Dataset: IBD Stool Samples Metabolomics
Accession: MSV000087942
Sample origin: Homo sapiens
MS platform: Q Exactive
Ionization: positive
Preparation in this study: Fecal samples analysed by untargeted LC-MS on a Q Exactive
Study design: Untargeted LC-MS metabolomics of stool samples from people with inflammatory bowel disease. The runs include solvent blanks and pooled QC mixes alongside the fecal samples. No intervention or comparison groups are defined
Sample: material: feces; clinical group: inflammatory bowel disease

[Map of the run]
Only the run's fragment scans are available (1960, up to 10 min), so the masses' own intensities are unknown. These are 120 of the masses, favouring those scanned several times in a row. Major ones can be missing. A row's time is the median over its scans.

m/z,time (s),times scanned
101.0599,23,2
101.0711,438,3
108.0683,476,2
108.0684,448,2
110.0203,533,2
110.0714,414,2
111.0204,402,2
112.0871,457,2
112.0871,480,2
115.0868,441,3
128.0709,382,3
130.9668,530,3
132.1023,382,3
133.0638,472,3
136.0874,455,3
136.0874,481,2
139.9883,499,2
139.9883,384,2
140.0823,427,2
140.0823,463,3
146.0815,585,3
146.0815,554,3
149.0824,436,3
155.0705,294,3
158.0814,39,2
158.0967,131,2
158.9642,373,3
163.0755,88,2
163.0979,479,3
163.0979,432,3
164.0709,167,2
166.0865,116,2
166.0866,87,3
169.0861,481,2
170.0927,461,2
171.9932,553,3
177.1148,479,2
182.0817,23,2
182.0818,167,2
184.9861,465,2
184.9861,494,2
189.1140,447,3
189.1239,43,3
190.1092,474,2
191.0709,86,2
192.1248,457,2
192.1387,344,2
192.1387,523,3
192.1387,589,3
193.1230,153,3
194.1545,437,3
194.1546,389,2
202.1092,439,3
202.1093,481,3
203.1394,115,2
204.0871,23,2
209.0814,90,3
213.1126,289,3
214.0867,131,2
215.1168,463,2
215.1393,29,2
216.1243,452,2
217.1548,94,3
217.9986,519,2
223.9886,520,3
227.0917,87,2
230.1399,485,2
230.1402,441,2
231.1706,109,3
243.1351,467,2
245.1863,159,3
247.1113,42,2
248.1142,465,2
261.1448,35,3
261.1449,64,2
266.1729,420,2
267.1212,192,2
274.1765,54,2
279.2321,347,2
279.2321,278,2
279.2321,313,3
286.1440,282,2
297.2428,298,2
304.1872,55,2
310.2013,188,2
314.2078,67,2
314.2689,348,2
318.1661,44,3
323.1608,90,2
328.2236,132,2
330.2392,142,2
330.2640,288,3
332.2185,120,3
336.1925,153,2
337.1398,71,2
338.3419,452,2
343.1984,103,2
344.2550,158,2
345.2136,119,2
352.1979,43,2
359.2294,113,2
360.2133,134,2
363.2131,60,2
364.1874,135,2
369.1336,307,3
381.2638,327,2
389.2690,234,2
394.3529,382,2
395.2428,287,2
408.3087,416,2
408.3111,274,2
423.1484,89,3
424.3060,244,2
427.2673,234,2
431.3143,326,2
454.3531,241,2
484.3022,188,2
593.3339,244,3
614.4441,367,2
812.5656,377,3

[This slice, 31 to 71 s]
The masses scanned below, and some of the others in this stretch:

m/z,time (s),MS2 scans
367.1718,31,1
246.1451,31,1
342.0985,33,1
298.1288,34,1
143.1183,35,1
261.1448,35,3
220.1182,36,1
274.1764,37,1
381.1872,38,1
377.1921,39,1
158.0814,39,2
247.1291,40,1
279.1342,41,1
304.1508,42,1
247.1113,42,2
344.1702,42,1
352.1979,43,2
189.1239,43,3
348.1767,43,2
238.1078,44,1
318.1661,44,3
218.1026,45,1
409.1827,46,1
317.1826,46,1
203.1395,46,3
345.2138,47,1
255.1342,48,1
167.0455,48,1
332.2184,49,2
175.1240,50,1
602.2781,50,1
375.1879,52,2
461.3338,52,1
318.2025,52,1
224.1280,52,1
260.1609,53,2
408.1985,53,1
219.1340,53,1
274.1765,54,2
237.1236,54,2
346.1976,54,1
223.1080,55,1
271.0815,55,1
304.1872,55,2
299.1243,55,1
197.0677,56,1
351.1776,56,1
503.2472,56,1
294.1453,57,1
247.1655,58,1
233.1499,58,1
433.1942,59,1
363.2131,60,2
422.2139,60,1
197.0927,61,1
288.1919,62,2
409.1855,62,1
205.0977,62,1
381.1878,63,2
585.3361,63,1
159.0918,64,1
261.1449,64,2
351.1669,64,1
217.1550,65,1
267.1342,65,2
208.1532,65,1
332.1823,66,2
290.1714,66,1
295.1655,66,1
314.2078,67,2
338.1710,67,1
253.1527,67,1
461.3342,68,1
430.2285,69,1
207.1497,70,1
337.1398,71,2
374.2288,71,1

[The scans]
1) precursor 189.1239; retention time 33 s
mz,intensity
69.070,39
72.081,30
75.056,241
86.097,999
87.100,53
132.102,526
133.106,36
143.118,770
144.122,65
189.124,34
Composition C8H17N2O3+; not identified further. Estimated probability 1.00. Class: Carboxylic acids and derivatives.
Peak assignments:
- m/z 75.056 C2H7N2O+
- m/z 86.097 C5H12N+
- m/z 132.102 C6H14NO2+ loss of C2H3NO
- m/z 143.118 C7H15N2O+ loss of CH2O2
- m/z 189.124 C8H17N2O3+ (precursor)

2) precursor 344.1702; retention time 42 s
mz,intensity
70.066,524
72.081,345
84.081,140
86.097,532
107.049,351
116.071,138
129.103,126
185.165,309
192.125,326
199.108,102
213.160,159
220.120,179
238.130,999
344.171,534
By mass alone: 129.103 C6H13N2O+, 116.071 C5H10NO2+, 107.049 C7H7O+, 86.097 C5H12N+, 84.081 C5H10N+, 72.081 C4H10N+, 70.066 C4H8N+. Possible markers: 86.097 (leucine or isoleucine immonium), 70.066 (proline immonium).

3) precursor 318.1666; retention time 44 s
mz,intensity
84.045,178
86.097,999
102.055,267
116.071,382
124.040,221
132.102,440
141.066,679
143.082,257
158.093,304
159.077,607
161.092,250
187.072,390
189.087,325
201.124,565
Likely formula C13H23N3O6 ([M+H]+, ion C13H24N3O6+). Estimated probability 0.94.
Ranked candidates for C13H23N3O6 [M+H]+:
- Glu-Gly-Ile, CCC(C)C(NC(=O)CNC(=O)C(N)CCC(=O)O)C(=O)O, p=0.09
- Glu-Gly-Leu, CC(C)CC(NC(=O)CNC(=O)C(N)CCC(=O)O)C(=O)O, p=0.04
- Gly-Glu-Ile, CCC(C)C(NC(=O)C(CCC(=O)O)NC(=O)CN)C(=O)O, p=0.04
- Gly-Glu-Leu, CC(C)CC(NC(=O)C(CCC(=O)O)NC(=O)CN)C(=O)O, p=0.03
- other, p=0.80
Peak assignments:
- m/z 84.045 C4H6NO+
- m/z 86.097 C5H12N+
- m/z 102.055 C4H8NO2+
- m/z 116.071 C5H10NO2+
- m/z 124.040 C6H6NO2+
- m/z 132.102 C6H14NO2+
- m/z 141.066 C6H9N2O2+
- m/z 143.082 C6H11N2O2+
- m/z 158.093 C6H12N3O2+
- m/z 159.077 C6H11N2O3+
- m/z 161.092 C6H13N2O3+
- m/z 187.072 C7H11N2O4+
- m/z 189.087 C7H13N2O4+
- m/z 201.124 C9H17N2O3+

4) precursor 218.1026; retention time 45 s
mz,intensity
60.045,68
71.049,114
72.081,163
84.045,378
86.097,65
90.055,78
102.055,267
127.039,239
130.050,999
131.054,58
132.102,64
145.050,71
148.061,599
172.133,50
Likely formula C9H15NO5 ([M+H]+, ion C9H16NO5+). Estimated probability 0.95. Class: Carboxylic acids and derivatives.
Ranked candidates for C9H15NO5 [M+H]+:
- 2-(butanoylamino)pentanedioic acid, CCCC(=O)NC(CCC(=O)O)C(=O)O, p=0.42
- other, p=0.58
Peak assignments:
- m/z 60.045 C2H6NO+
- m/z 71.049 C4H7O+
- m/z 72.081 C4H10N+
- m/z 84.045 C4H6NO+
- m/z 86.097 C5H12N+
- m/z 90.055 C3H8NO2+
- m/z 102.055 C4H8NO2+
- m/z 127.039 C6H7O3+ loss of C3H9NO2
- m/z 130.050 C5H8NO3+ loss of C4H8O2
- m/z 132.102 C6H14NO2+ loss of C3H2O3
- m/z 145.050 C6H9O4+ loss of C3H7NO
- m/z 148.061 C5H10NO4+ loss of C4H6O

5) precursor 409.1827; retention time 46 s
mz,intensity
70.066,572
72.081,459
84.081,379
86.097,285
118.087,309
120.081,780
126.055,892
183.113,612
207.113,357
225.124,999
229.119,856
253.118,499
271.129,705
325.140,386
Likely formula C16H28N2O10 ([M+H]+, ion C16H29N2O10+). Estimated probability 0.79.
Peak assignments:
- m/z 70.066 C4H8N+
- m/z 72.081 C4H10N+
- m/z 84.081 C5H10N+
- m/z 86.097 C5H12N+
- m/z 118.087 C5H12NO2+
- m/z 120.081 C8H10N+
- m/z 126.055 C6H8NO2+
- m/z 183.113 C9H15N2O2+
- m/z 207.113 C11H15N2O2+
- m/z 225.124 C11H17N2O3+
- m/z 229.119 C10H17N2O4+
- m/z 271.129 C12H19N2O5+
- m/z 325.140 C15H21N2O6+

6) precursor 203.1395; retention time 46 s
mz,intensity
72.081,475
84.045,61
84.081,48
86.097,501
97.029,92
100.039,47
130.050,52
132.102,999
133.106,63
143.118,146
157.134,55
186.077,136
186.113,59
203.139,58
Likely formula C9H18N2O3 ([M+H]+, ion C9H19N2O3+). Estimated probability 0.93. Class: Carboxylic acids and derivatives.
Peak assignments:
- m/z 72.081 C4H10N+
- m/z 84.045 C4H6NO+
- m/z 84.081 C5H10N+
- m/z 86.097 C5H12N+
- m/z 97.029 C5H5O2+
- m/z 100.039 C4H6NO2+
- m/z 130.050 C5H8NO3+ loss of C4H11N
- m/z 132.102 C6H14NO2+ loss of C3H5NO
- m/z 143.118 C7H15N2O+ loss of C2H4O2
- m/z 157.134 C8H17N2O+ loss of CH2O2
- m/z 186.113 C9H16NO3+ loss of NH3
- m/z 203.139 C9H19N2O3+ (precursor)

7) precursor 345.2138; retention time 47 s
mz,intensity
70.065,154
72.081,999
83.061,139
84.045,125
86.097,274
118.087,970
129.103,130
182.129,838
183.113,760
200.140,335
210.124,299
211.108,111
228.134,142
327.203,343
Tentatively Gln-Val-Val, CC(C)C(NC(=O)C(NC(=O)C(N)CCC(N)=O)C(C)C)C(=O)O or a related isomer (C15H28N4O5, [M+H]+). Estimated probability 0.51.
Ranked candidates for C15H28N4O5 [M+H]+:
- Gln-Val-Val, CC(C)C(NC(=O)C(NC(=O)C(N)CCC(N)=O)C(C)C)C(=O)O, p=0.39
- other, p=0.61
Peak assignments:
- m/z 70.065 C4H8N+
- m/z 72.081 C4H10N+
- m/z 83.061 C4H7N2+
- m/z 84.045 C4H6NO+
- m/z 86.097 C5H12N+
- m/z 118.087 C5H12NO2+
- m/z 129.103 C6H13N2O+
- m/z 182.129 C9H16N3O+
- m/z 183.113 C9H15N2O2+
- m/z 200.140 C9H18N3O2+
- m/z 210.124 C10H16N3O2+
- m/z 211.108 C10H15N2O3+
- m/z 228.134 C10H18N3O3+
- m/z 327.203 C15H27N4O4+ loss of H2O

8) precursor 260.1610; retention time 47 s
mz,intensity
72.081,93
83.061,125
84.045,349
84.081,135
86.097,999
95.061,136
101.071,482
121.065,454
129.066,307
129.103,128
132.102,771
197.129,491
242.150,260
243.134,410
Likely formula C11H21N3O4 ([M+H]+, ion C11H22N3O4+). Estimated probability 0.97. Class: Carboxylic acids and derivatives.
Peak assignments:
- m/z 72.081 C4H10N+
- m/z 83.061 C4H7N2+
- m/z 84.045 C4H6NO+
- m/z 84.081 C5H10N+
- m/z 86.097 C5H12N+
- m/z 95.061 C5H7N2+
- m/z 101.071 C4H9N2O+
- m/z 121.065 C8H9O+
- m/z 129.066 C5H9N2O2+
- m/z 129.103 C6H13N2O+
- m/z 132.102 C6H14NO2+
- m/z 197.129 C10H17N2O2+ loss of CH5NO2
- m/z 242.150 C11H20N3O3+ loss of H2O
- m/z 243.134 C11H19N2O4+ loss of NH3

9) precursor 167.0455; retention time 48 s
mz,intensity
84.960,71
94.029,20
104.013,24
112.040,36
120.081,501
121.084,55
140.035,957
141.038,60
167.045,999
Likely formula C7H6N2O3 ([M+H]+, ion C7H7N2O3+). Estimated probability 0.99. Class: Pyridines and derivatives.
Peak assignments:
- m/z 140.035 C6H6NO3+ loss of HCN
- m/z 167.045 C7H7N2O3+ (precursor)

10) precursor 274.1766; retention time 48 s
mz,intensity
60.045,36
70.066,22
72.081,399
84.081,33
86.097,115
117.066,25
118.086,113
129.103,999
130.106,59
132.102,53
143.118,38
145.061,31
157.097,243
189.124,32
Likely formula C12H23N3O4 ([M+H]+, ion C12H24N3O4+). Estimated probability 0.98.
Ranked candidates for C12H23N3O4 [M+H]+:
- Gly-Val-Val, CC(C)C(NC(=O)C(NC(=O)CN)C(C)C)C(=O)O, p=0.45
- Val-Gly-Val, CC(C)C(N)C(=O)NCC(=O)NC(C(=O)O)C(C)C, p=0.05
- other, p=0.50
Peak assignments:
- m/z 72.081 C4H10N+
- m/z 86.097 C5H12N+
- m/z 118.086 C5H12NO2+
- m/z 129.103 C6H13N2O+
- m/z 132.102 C6H14NO2+
- m/z 157.097 C7H13N2O2+

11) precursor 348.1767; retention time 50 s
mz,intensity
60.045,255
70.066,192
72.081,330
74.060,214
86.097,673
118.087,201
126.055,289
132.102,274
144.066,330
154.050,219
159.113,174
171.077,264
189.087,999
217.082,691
Likely formula C14H25N3O7 ([M+H]+, ion C14H26N3O7+). Estimated probability 0.97.
Peak assignments:
- m/z 60.045 C2H6NO+
- m/z 70.066 C4H8N+
- m/z 72.081 C4H10N+
- m/z 74.060 C3H8NO+
- m/z 86.097 C5H12N+
- m/z 118.087 C5H12NO2+
- m/z 126.055 C6H8NO2+
- m/z 132.102 C6H14NO2+
- m/z 144.066 C6H10NO3+
- m/z 154.050 C7H8NO3+
- m/z 159.113 C7H15N2O2+
- m/z 171.077 C7H11N2O3+
- m/z 189.087 C7H13N2O4+
- m/z 217.082 C8H13N2O5+

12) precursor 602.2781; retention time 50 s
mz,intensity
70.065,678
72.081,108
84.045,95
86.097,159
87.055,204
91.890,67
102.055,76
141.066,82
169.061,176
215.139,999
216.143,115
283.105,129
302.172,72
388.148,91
Ranked ion formulas (unconfirmed): C24H40N7O11+ 0.09. By mass alone: 169.061 C7H9N2O3+, 141.066 C6H9N2O2+, 102.055 C4H8NO2+, 87.055 C3H7N2O+, 86.097 C5H12N+, 84.045 C4H6NO+, 72.081 C4H10N+, 70.065 C4H8N+. Possible markers: 86.097 (leucine or isoleucine immonium), 70.065 (proline immonium).

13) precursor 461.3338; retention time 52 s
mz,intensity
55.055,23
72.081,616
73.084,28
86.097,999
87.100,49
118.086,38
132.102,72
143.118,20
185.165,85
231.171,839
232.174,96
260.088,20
Composition C22H45N4O6+; not identified further. Estimated probability 0.98. Class: Carboxylic acids and derivatives.
Peak assignments:
- m/z 72.081 C4H10N+
- m/z 86.097 C5H12N+
- m/z 132.102 C6H14NO2+
- m/z 185.165 C10H21N2O+
- m/z 231.171 C11H23N2O3+

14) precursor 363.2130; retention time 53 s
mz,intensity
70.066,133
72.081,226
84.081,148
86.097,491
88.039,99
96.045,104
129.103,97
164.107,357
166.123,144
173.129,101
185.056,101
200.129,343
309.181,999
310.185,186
Likely formula C16H30N2O7 ([M+H]+, ion C16H31N2O7+). Estimated probability 0.96.
Peak assignments:
- m/z 70.066 C4H8N+
- m/z 72.081 C4H10N+
- m/z 84.081 C5H10N+
- m/z 86.097 C5H12N+
- m/z 88.039 C3H6NO2+
- m/z 96.045 C5H6NO+
- m/z 129.103 C6H13N2O+
- m/z 164.107 C10H14NO+
- m/z 166.123 C10H16NO+
- m/z 173.129 C8H17N2O2+
- m/z 185.056 C7H9N2O4+
- m/z 200.129 C10H18NO3+
- m/z 309.181 C16H25N2O4+ loss of 3 H2O

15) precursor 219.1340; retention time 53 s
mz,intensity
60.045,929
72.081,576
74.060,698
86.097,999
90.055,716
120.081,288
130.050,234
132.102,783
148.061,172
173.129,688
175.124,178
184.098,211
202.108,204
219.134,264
Tentatively Serylleucine, CC(C)CC(NC(=O)C(N)CO)C(=O)O or a related isomer (C9H18N2O4, [M+H]+). Estimated probability 0.61. Class: Carboxylic acids and derivatives.
Ranked candidates for C9H18N2O4 [M+H]+:
- Serylleucine, CC(C)CC(NC(=O)C(N)CO)C(=O)O, p=0.19
- Ser-Ile, CCC(C)C(NC(=O)C(N)CO)C(=O)O, p=0.19
- other, p=0.62
Peak assignments:
- m/z 60.045 C2H6NO+
- m/z 72.081 C4H10N+
- m/z 74.060 C3H8NO+
- m/z 86.097 C5H12N+
- m/z 90.055 C3H8NO2+
- m/z 120.081 C8H10N+
- m/z 130.050 C5H8NO3+ loss of C4H11NO
- m/z 132.102 C6H14NO2+ loss of C3H5NO2
- m/z 148.061 C5H10NO4+ loss of C4H9N
- m/z 173.129 C8H17N2O2+ loss of CH2O2
- m/z 184.098 C9H14NO3+ loss of H2O + NH3
- m/z 202.108 C9H16NO4+ loss of NH3
- m/z 219.134 C9H19N2O4+ (precursor)

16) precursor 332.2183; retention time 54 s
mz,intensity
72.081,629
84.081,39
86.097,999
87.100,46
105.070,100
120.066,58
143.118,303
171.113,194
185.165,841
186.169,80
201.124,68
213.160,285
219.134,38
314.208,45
Likely formula C15H29N3O5 ([M+H]+, ion C15H30N3O5+). Estimated probability 0.98.
Ranked candidates for C15H29N3O5 [M+H]+:
- Leu-Val-Thr, CC(C)CC(N)C(=O)NC(C(=O)NC(C(=O)O)C(C)O)C(C)C, p=0.09
- Ile-Val-Thr, CCC(C)C(N)C(=O)NC(C(=O)NC(C(=O)O)C(C)O)C(C)C, p=0.03
- other, p=0.88
Peak assignments:
- m/z 72.081 C4H10N+
- m/z 86.097 C5H12N+
- m/z 105.070 C8H9+
- m/z 120.066 C4H10NO3+
- m/z 143.118 C7H15N2O+
- m/z 171.113 C8H15N2O2+
- m/z 185.165 C10H21N2O+
- m/z 201.124 C9H17N2O3+
- m/z 213.160 C11H21N2O2+
- m/z 314.208 C15H28N3O4+ loss of H2O

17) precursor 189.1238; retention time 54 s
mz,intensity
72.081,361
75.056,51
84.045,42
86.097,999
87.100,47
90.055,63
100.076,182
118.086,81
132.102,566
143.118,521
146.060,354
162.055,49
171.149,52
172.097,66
Composition C8H17N2O3+; not identified further. Estimated probability 1.00. Class: Carboxylic acids and derivatives.
Peak assignments:
- m/z 72.081 C4H10N+
- m/z 75.056 C2H7N2O+
- m/z 84.045 C4H6NO+
- m/z 86.097 C5H12N+
- m/z 90.055 C3H8NO2+ loss of C5H9NO
- m/z 100.076 C5H10NO+ loss of C3H7NO2
- m/z 118.086 C5H12NO2+ loss of C3H5NO
- m/z 132.102 C6H14NO2+ loss of C2H3NO
- m/z 143.118 C7H15N2O+ loss of CH2O2
- m/z 172.097 C8H14NO3+ loss of NH3

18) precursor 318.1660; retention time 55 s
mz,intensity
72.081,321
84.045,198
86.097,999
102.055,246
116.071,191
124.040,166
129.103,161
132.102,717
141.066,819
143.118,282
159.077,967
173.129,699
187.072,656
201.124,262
Likely formula C13H23N3O6 ([M+H]+, ion C13H24N3O6+). Estimated probability 1.00.
Peak assignments:
- m/z 72.081 C4H10N+
- m/z 84.045 C4H6NO+
- m/z 86.097 C5H12N+
- m/z 102.055 C4H8NO2+
- m/z 116.071 C5H10NO2+
- m/z 124.040 C6H6NO2+
- m/z 129.103 C6H13N2O+
- m/z 132.102 C6H14NO2+
- m/z 141.066 C6H9N2O2+
- m/z 143.118 C7H15N2O+
- m/z 159.077 C6H11N2O3+
- m/z 173.129 C8H17N2O2+
- m/z 187.072 C7H11N2O4+
- m/z 201.124 C9H17N2O3+

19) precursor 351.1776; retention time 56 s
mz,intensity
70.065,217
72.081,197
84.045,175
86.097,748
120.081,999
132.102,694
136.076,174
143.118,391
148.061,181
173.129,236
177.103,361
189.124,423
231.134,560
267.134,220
Likely formula C14H26N2O8 ([M+H]+, ion C14H27N2O8+). Estimated probability 0.94. Class: Carboxylic acids and derivatives.
Peak assignments:
- m/z 70.065 C4H8N+
- m/z 72.081 C4H10N+
- m/z 84.045 C4H6NO+
- m/z 86.097 C5H12N+
- m/z 120.081 C8H10N+
- m/z 132.102 C6H14NO2+
- m/z 136.076 C8H10NO+
- m/z 143.118 C7H15N2O+
- m/z 148.061 C5H10NO4+
- m/z 173.129 C8H17N2O2+
- m/z 177.103 C10H13N2O+
- m/z 189.124 C8H17N2O3+
- m/z 231.134 C10H19N2O4+
- m/z 267.134 C13H19N2O4+

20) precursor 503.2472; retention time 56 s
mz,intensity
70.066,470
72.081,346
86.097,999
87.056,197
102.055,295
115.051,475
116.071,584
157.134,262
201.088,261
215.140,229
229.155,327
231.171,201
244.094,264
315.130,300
Ion formula probably C20H35N6O9+. Estimated probability 0.69.
Peak assignments:
- m/z 70.066 C4H8N+
- m/z 72.081 C4H10N+
- m/z 86.097 C5H12N+
- m/z 87.056 C3H7N2O+
- m/z 102.055 C4H8NO2+
- m/z 115.051 C4H7N2O2+
- m/z 116.071 C5H10NO2+
- m/z 157.134 C8H17N2O+
- m/z 215.140 C10H19N2O3+
- m/z 229.155 C11H21N2O3+
- m/z 231.171 C11H23N2O3+
- m/z 244.094 C9H14N3O5+
- m/z 315.130 C12H19N4O6+

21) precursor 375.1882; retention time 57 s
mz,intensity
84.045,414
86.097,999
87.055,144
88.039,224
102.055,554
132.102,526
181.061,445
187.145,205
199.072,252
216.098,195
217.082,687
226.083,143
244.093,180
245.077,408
Likely formula C15H26N4O7 ([M+H]+, ion C15H27N4O7+). Estimated probability 0.99.
Ranked candidates for C15H26N4O7 [M+H]+:
- Asn-Glu-Ile, CCC(C)C(NC(=O)C(CCC(=O)O)NC(=O)C(N)CC(N)=O)C(=O)O, p=0.09
- Asn-Glu-Leu, CC(C)CC(NC(=O)C(CCC(=O)O)NC(=O)C(N)CC(N)=O)C(=O)O, p=0.06
- other, p=0.85
Peak assignments:
- m/z 84.045 C4H6NO+
- m/z 86.097 C5H12N+
- m/z 87.055 C3H7N2O+
- m/z 88.039 C3H6NO2+
- m/z 102.055 C4H8NO2+
- m/z 132.102 C6H14NO2+
- m/z 181.061 C8H9N2O3+
- m/z 187.145 C9H19N2O2+
- m/z 199.072 C8H11N2O4+
- m/z 216.098 C8H14N3O4+
- m/z 217.082 C8H13N2O5+
- m/z 226.083 C9H12N3O4+
- m/z 244.093 C9H14N3O5+
- m/z 245.077 C9H13N2O6+

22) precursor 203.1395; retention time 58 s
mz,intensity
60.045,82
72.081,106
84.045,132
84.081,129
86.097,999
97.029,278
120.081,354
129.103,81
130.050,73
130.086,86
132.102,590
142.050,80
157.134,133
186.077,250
Composition C9H19N2O3+; not identified further. Estimated probability 1.00. Class: Carboxylic acids and derivatives.
Peak assignments:
- m/z 60.045 C2H6NO+
- m/z 72.081 C4H10N+
- m/z 84.045 C4H6NO+
- m/z 84.081 C5H10N+
- m/z 86.097 C5H12N+
- m/z 97.029 C5H5O2+
- m/z 120.081 C8H10N+
- m/z 129.103 C6H13N2O+ loss of C3H6O2
- m/z 130.050 C5H8NO3+ loss of C4H11N
- m/z 130.086 C6H12NO2+ loss of C3H7NO
- m/z 132.102 C6H14NO2+ loss of C3H5NO
- m/z 157.134 C8H17N2O+ loss of CH2O2

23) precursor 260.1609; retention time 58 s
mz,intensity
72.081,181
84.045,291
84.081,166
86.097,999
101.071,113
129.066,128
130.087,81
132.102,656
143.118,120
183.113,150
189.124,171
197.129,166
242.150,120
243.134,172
Composition C11H22N3O4+; not identified further. Estimated probability 1.00. Class: Carboxylic acids and derivatives.
Peak assignments:
- m/z 72.081 C4H10N+
- m/z 84.045 C4H6NO+
- m/z 84.081 C5H10N+
- m/z 86.097 C5H12N+
- m/z 101.071 C4H9N2O+
- m/z 129.066 C5H9N2O2+
- m/z 130.087 C6H12NO2+
- m/z 132.102 C6H14NO2+
- m/z 143.118 C7H15N2O+
- m/z 183.113 C9H15N2O2+ loss of C2H7NO2
- m/z 189.124 C8H17N2O3+ loss of C3H5NO
- m/z 197.129 C10H17N2O2+ loss of CH5NO2
- m/z 242.150 C11H20N3O3+ loss of H2O
- m/z 243.134 C11H19N2O4+ loss of NH3

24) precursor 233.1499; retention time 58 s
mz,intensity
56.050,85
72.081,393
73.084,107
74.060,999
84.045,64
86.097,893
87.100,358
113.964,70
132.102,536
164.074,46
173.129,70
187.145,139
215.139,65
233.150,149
Composition C10H21N2O4+; not identified further. Estimated probability 1.00. Class: Carboxylic acids and derivatives. Possibly formed in the source.
Peak assignments:
- m/z 56.050 C3H6N+
- m/z 72.081 C4H10N+
- m/z 74.060 C3H8NO+
- m/z 84.045 C4H6NO+
- m/z 86.097 C5H12N+
- m/z 132.102 C6H14NO2+
- m/z 173.129 C8H17N2O2+ loss of C2H4O2
- m/z 187.145 C9H19N2O2+ loss of CH2O2
- m/z 215.139 C10H19N2O3+ loss of H2O
- m/z 233.150 C10H21N2O4+ (precursor)

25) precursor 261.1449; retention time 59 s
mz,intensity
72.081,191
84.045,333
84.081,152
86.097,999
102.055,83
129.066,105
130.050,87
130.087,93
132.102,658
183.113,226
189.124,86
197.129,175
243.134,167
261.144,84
Composition C11H21N2O5+; not identified further. Estimated probability 1.00. Class: Carboxylic acids and derivatives.
Peak assignments:
- m/z 72.081 C4H10N+
- m/z 84.045 C4H6NO+
- m/z 84.081 C5H10N+
- m/z 86.097 C5H12N+
- m/z 102.055 C4H8NO2+
- m/z 129.066 C5H9N2O2+
- m/z 130.050 C5H8NO3+
- m/z 130.087 C6H12NO2+
- m/z 132.102 C6H14NO2+
- m/z 183.113 C9H15N2O2+ loss of C2H6O3
- m/z 189.124 C8H17N2O3+ loss of C3H4O2
- m/z 197.129 C10H17N2O2+ loss of CH2O2 + H2O
- m/z 243.134 C11H19N2O4+ loss of H2O
- m/z 261.144 C11H21N2O5+ (precursor)

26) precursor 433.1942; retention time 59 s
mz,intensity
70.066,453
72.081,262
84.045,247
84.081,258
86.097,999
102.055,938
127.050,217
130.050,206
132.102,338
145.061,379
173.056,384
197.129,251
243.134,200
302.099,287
Ranked ion formulas (unconfirmed): C18H33N4O4S2+ 0.11. By mass alone: 173.056 C6H9N2O4+, 145.061 C5H9N2O3+, 132.102 C6H14NO2+, 130.050 C5H8NO3+, 127.050 C5H7N2O2+, 102.055 C4H8NO2+, 86.097 C5H12N+, 84.081 C5H10N+, 84.045 C4H6NO+, 72.081 C4H10N+, 70.066 C4H8N+. Possible markers: 86.097 (leucine or isoleucine immonium), 84.081 (lysine or pipecolate immonium), 84.045 (glutamate or glutamine fragment).

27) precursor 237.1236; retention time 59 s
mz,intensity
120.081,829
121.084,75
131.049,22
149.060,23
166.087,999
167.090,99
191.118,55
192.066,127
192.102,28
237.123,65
Likely formula C12H16N2O3 ([M+H]+, ion C12H17N2O3+). Estimated probability 0.99. Class: Carboxylic acids and derivatives.
Ranked candidates for C12H16N2O3 [M+H]+:
- Ala-phe, CC(N)C(=O)NC(Cc1ccccc1)C(=O)O, p=0.30
- other, p=0.70
Peak assignments:
- m/z 120.081 C8H10N+
- m/z 166.087 C9H12NO2+ loss of C3H5NO
- m/z 191.118 C11H15N2O+ loss of CH2O2
- m/z 192.066 C10H10NO3+ loss of C2H7N
- m/z 237.123 C12H17N2O3+ (precursor)

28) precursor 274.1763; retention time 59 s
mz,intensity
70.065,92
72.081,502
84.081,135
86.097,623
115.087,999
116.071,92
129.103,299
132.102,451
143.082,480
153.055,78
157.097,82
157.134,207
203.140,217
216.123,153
Likely formula C12H23N3O4 ([M+H]+, ion C12H24N3O4+). Estimated probability 0.98.
Peak assignments:
- m/z 70.065 C4H8N+
- m/z 72.081 C4H10N+
- m/z 84.081 C5H10N+
- m/z 86.097 C5H12N+
- m/z 115.087 C5H11N2O+
- m/z 116.071 C5H10NO2+
- m/z 129.103 C6H13N2O+
- m/z 132.102 C6H14NO2+
- m/z 143.082 C6H11N2O2+
- m/z 157.097 C7H13N2O2+
- m/z 157.134 C8H17N2O+
- m/z 203.140 C9H19N2O3+ loss of C3H5NO
- m/z 216.123 C10H18NO4+ loss of C2H6N2

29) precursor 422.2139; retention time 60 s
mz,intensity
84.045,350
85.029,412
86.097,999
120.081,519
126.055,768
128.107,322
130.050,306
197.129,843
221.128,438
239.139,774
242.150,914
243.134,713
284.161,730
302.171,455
Ion formula probably C17H32N3O9+. This ion alone may not settle the call. Estimated probability 0.74.
Peak assignments:
- m/z 84.045 C4H6NO+
- m/z 85.029 C4H5O2+
- m/z 86.097 C5H12N+
- m/z 120.081 C8H10N+
- m/z 126.055 C6H8NO2+
- m/z 128.107 C7H14NO+
- m/z 130.050 C5H8NO3+
- m/z 197.129 C10H17N2O2+
- m/z 221.128 C12H17N2O2+
- m/z 239.139 C12H19N2O3+
- m/z 242.150 C11H20N3O3+
- m/z 243.134 C11H19N2O4+
- m/z 284.161 C13H22N3O4+
- m/z 302.171 C13H24N3O5+

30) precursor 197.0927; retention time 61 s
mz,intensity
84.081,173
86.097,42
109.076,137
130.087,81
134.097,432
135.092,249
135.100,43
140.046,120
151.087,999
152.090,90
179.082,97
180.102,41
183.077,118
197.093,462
Ion formula probably C9H13N2O3+. Estimated probability 0.59.
Peak assignments:
- m/z 84.081 C5H10N+
- m/z 109.076 C6H9N2+ loss of C3H4O3
- m/z 130.087 C6H12NO2+ loss of C3HNO
- m/z 135.092 C8H11N2+ loss of CH2O3
- m/z 151.087 C8H11N2O+ loss of CH2O2
- m/z 179.082 C9H11N2O2+ loss of H2O
- m/z 183.077 C8H11N2O3+ loss of CH2
- m/z 197.093 C9H13N2O3+ (precursor)

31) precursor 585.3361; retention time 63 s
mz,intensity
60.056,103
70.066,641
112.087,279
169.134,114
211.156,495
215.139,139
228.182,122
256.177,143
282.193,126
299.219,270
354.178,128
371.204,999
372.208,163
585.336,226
Likely formula C25H44N8O8 ([M+H]+, ion C25H45N8O8+). Estimated probability 0.93. Class: Polypeptides.
Ranked candidates for C25H44N8O8 [M+H]+:
- CC(C)C(NC(=O)C1CCCN1C(=O)C(CC(=O)O)NC(=O)C(NC(=O)C(N)CCCNC(=N)N)C(C)C)C(=O)O (in silico), p=0.16
- other, p=0.84
Peak assignments:
- m/z 70.066 C4H8N+
- m/z 112.087 C5H10N3+
- m/z 169.134 C9H17N2O+
- m/z 211.156 C10H19N4O+
- m/z 215.139 C10H19N2O3+
- m/z 228.182 C10H22N5O+
- m/z 256.177 C11H22N5O2+
- m/z 282.193 C13H24N5O2+
- m/z 299.219 C13H27N6O2+
- m/z 354.178 C15H24N5O5+
- m/z 371.204 C15H27N6O5+
- m/z 585.336 C25H45N8O8+ (precursor)

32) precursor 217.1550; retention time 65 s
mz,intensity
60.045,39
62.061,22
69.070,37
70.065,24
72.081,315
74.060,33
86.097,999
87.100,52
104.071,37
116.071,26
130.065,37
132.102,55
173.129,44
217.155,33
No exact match. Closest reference: Leucylvaline, CC(C)CC(N)C(=O)NC(C(=O)O)C(C)C ([M+H]+ 231.1703), shifted by -14.0157 (-CH2). That gives C10H20N2O3 ([M+H]+). Most simply one CH2 fewer (demethylated form or lower homolog), position undetermined. The formula is firmer than the structure.
Peak assignments:
- m/z 60.045 C2H6NO+
- m/z 69.070 C5H9+
- m/z 70.065 C4H8N+
- m/z 72.081 C4H10N+
- m/z 74.060 C3H8NO+
- m/z 86.097 C5H12N+
- m/z 104.071 C4H10NO2+
- m/z 116.071 C5H10NO2+
- m/z 132.102 C6H14NO2+ loss of C4H7NO
- m/z 217.155 C10H21N2O3+ (precursor)

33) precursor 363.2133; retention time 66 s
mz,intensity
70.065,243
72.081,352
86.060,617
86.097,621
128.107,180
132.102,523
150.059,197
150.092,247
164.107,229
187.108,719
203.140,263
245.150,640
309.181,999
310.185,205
Likely formula C16H30N2O7 ([M+H]+, ion C16H31N2O7+). Estimated probability 0.81.
Peak assignments:
- m/z 70.065 C4H8N+
- m/z 72.081 C4H10N+
- m/z 86.060 C4H8NO+
- m/z 86.097 C5H12N+
- m/z 128.107 C7H14NO+
- m/z 132.102 C6H14NO2+
- m/z 150.092 C9H12NO+
- m/z 164.107 C10H14NO+
- m/z 187.108 C8H15N2O3+
- m/z 203.140 C9H19N2O3+
- m/z 245.150 C11H21N2O4+
- m/z 309.181 C16H25N2O4+ loss of 3 H2O

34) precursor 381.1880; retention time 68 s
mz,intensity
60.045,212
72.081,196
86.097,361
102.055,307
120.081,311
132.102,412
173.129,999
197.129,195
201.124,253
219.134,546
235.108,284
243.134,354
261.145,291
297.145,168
Likely formula C15H28N2O9 ([M+H]+, ion C15H29N2O9+). Estimated probability 0.97. Class: Carboxylic acids and derivatives.
Peak assignments:
- m/z 60.045 C2H6NO+
- m/z 72.081 C4H10N+
- m/z 86.097 C5H12N+
- m/z 102.055 C4H8NO2+
- m/z 120.081 C8H10N+
- m/z 132.102 C6H14NO2+
- m/z 173.129 C8H17N2O2+
- m/z 197.129 C10H17N2O2+
- m/z 201.124 C9H17N2O3+
- m/z 219.134 C9H19N2O4+
- m/z 235.108 C12H15N2O3+
- m/z 243.134 C11H19N2O4+
- m/z 261.145 C11H21N2O5+
- m/z 297.145 C14H21N2O5+

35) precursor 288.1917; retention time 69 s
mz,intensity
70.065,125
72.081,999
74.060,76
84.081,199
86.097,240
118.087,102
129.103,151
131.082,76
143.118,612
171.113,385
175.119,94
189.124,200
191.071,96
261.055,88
Likely formula C13H25N3O4 ([M+H]+, ion C13H26N3O4+). Estimated probability 0.97.
Ranked candidates for C13H25N3O4 [M+H]+:
- Ala-Val-Val, CC(N)C(=O)NC(C(=O)NC(C(=O)O)C(C)C)C(C)C, p=0.35
- Val-Ala-Val, CC(NC(=O)C(N)C(C)C)C(=O)NC(C(=O)O)C(C)C, p=0.04
- other, p=0.61
Peak assignments:
- m/z 70.065 C4H8N+
- m/z 72.081 C4H10N+
- m/z 74.060 C3H8NO+
- m/z 84.081 C5H10N+
- m/z 86.097 C5H12N+
- m/z 118.087 C5H12NO2+
- m/z 129.103 C6H13N2O+
- m/z 131.082 C5H11N2O2+
- m/z 143.118 C7H15N2O+
- m/z 171.113 C8H15N2O2+
- m/z 189.124 C8H17N2O3+ loss of C5H9NO

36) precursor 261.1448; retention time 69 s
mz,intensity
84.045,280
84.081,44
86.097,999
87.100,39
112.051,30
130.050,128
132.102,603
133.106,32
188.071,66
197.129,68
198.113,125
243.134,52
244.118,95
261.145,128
[M+H]+, C11H20N2O5, CC(C)CC(NC(=O)CCC(N)C(=O)O)C(=O)O, gamma-Glutamylleucine [level 2] Isomers are not excluded. (Organic acids and derivatives / Carboxylic acids and derivatives).
Peak assignments:
- m/z 84.045 C4H6NO+
- m/z 86.097 C5H12N+
- m/z 130.050 C5H8NO3+
- m/z 132.102 C6H14NO2+
- m/z 198.113 C10H16NO3+ loss of CH5NO2
- m/z 243.134 C11H19N2O4+ loss of H2O
- m/z 244.118 C11H18NO5+ loss of NH3
- m/z 261.145 C11H21N2O5+ (precursor)

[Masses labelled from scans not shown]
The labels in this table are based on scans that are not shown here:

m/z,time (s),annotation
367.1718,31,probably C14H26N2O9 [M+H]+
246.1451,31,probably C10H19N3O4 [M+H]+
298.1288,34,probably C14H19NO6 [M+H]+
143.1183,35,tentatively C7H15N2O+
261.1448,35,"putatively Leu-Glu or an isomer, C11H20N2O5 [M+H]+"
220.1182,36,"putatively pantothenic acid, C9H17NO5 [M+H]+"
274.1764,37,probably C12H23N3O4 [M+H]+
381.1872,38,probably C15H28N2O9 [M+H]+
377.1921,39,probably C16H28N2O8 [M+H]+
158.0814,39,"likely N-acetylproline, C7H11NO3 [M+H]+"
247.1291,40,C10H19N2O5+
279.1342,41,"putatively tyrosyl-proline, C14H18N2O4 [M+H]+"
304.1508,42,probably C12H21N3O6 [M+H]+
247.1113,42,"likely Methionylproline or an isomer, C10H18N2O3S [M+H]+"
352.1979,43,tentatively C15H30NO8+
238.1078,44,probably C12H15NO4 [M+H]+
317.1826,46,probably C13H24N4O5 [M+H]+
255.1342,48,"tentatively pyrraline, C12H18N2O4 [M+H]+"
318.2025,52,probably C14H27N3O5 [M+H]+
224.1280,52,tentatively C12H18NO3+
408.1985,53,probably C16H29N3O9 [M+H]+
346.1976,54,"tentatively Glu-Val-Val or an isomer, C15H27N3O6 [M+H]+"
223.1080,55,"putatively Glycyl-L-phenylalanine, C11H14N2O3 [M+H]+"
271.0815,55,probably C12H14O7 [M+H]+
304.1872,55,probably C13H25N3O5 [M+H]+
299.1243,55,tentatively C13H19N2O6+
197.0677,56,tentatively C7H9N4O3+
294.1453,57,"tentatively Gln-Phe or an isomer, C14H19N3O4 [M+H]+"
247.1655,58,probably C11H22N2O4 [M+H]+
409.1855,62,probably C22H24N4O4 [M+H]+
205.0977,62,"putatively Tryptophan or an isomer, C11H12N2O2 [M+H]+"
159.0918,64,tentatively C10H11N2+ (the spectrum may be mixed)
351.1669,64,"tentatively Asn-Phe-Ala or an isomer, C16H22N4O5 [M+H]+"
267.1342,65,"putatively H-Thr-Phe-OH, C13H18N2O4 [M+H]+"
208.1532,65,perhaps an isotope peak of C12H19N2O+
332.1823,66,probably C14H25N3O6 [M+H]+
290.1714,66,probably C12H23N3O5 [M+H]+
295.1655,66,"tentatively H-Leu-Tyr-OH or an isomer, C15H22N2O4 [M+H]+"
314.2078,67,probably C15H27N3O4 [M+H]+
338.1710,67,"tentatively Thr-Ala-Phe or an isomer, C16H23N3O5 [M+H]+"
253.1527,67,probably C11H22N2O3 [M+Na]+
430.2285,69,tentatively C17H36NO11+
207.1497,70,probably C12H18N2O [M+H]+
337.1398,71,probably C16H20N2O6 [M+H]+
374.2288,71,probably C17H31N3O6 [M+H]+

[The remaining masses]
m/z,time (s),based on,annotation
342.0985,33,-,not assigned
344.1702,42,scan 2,not assigned
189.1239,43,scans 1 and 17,C8H17N2O3+
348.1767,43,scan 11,probably C14H25N3O7 [M+H]+
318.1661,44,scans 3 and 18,probably C13H23N3O6 [M+H]+
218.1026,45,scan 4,probably C9H15NO5 [M+H]+
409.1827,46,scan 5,probably C16H28N2O10 [M+H]+
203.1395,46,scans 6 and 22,probably C9H18N2O3 [M+H]+
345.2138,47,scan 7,"tentatively Gln-Val-Val or an isomer, C15H28N4O5 [M+H]+"
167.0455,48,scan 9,probably C7H6N2O3 [M+H]+
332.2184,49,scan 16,probably C15H29N3O5 [M+H]+
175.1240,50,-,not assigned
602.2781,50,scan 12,not assigned
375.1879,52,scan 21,probably C15H26N4O7 [M+H]+
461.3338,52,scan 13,C22H45N4O6+
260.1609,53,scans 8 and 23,probably C11H21N3O4 [M+H]+
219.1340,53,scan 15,"tentatively Serylleucine or an isomer, C9H18N2O4 [M+H]+"
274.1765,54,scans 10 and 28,probably C12H23N3O4 [M+H]+
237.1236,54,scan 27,probably C12H16N2O3 [M+H]+
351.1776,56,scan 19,probably C14H26N2O8 [M+H]+
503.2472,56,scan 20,tentatively C20H35N6O9+
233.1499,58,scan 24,C10H21N2O4+
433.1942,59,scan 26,not assigned
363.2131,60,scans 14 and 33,probably C16H30N2O7 [M+H]+
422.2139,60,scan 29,tentatively C17H32N3O9+
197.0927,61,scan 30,tentatively C9H13N2O3+
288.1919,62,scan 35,probably C13H25N3O4 [M+H]+
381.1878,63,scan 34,probably C15H28N2O9 [M+H]+
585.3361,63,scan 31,probably C25H44N8O8 [M+H]+
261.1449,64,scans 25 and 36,"putatively gamma-Glutamylleucine or an isomer, C11H20N2O5 [M+H]+"
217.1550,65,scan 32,probably C10H20N2O3 [M+H]+
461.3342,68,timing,probably [2M+H]+ of the molecule that gives 253.1527 (C11H22N2O3)

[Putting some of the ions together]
- At 67 s, 2 masses probably come from one molecule, C11H22N2O3: 253.1527 [M+Na]+ and 461.3342 [2M+H]+.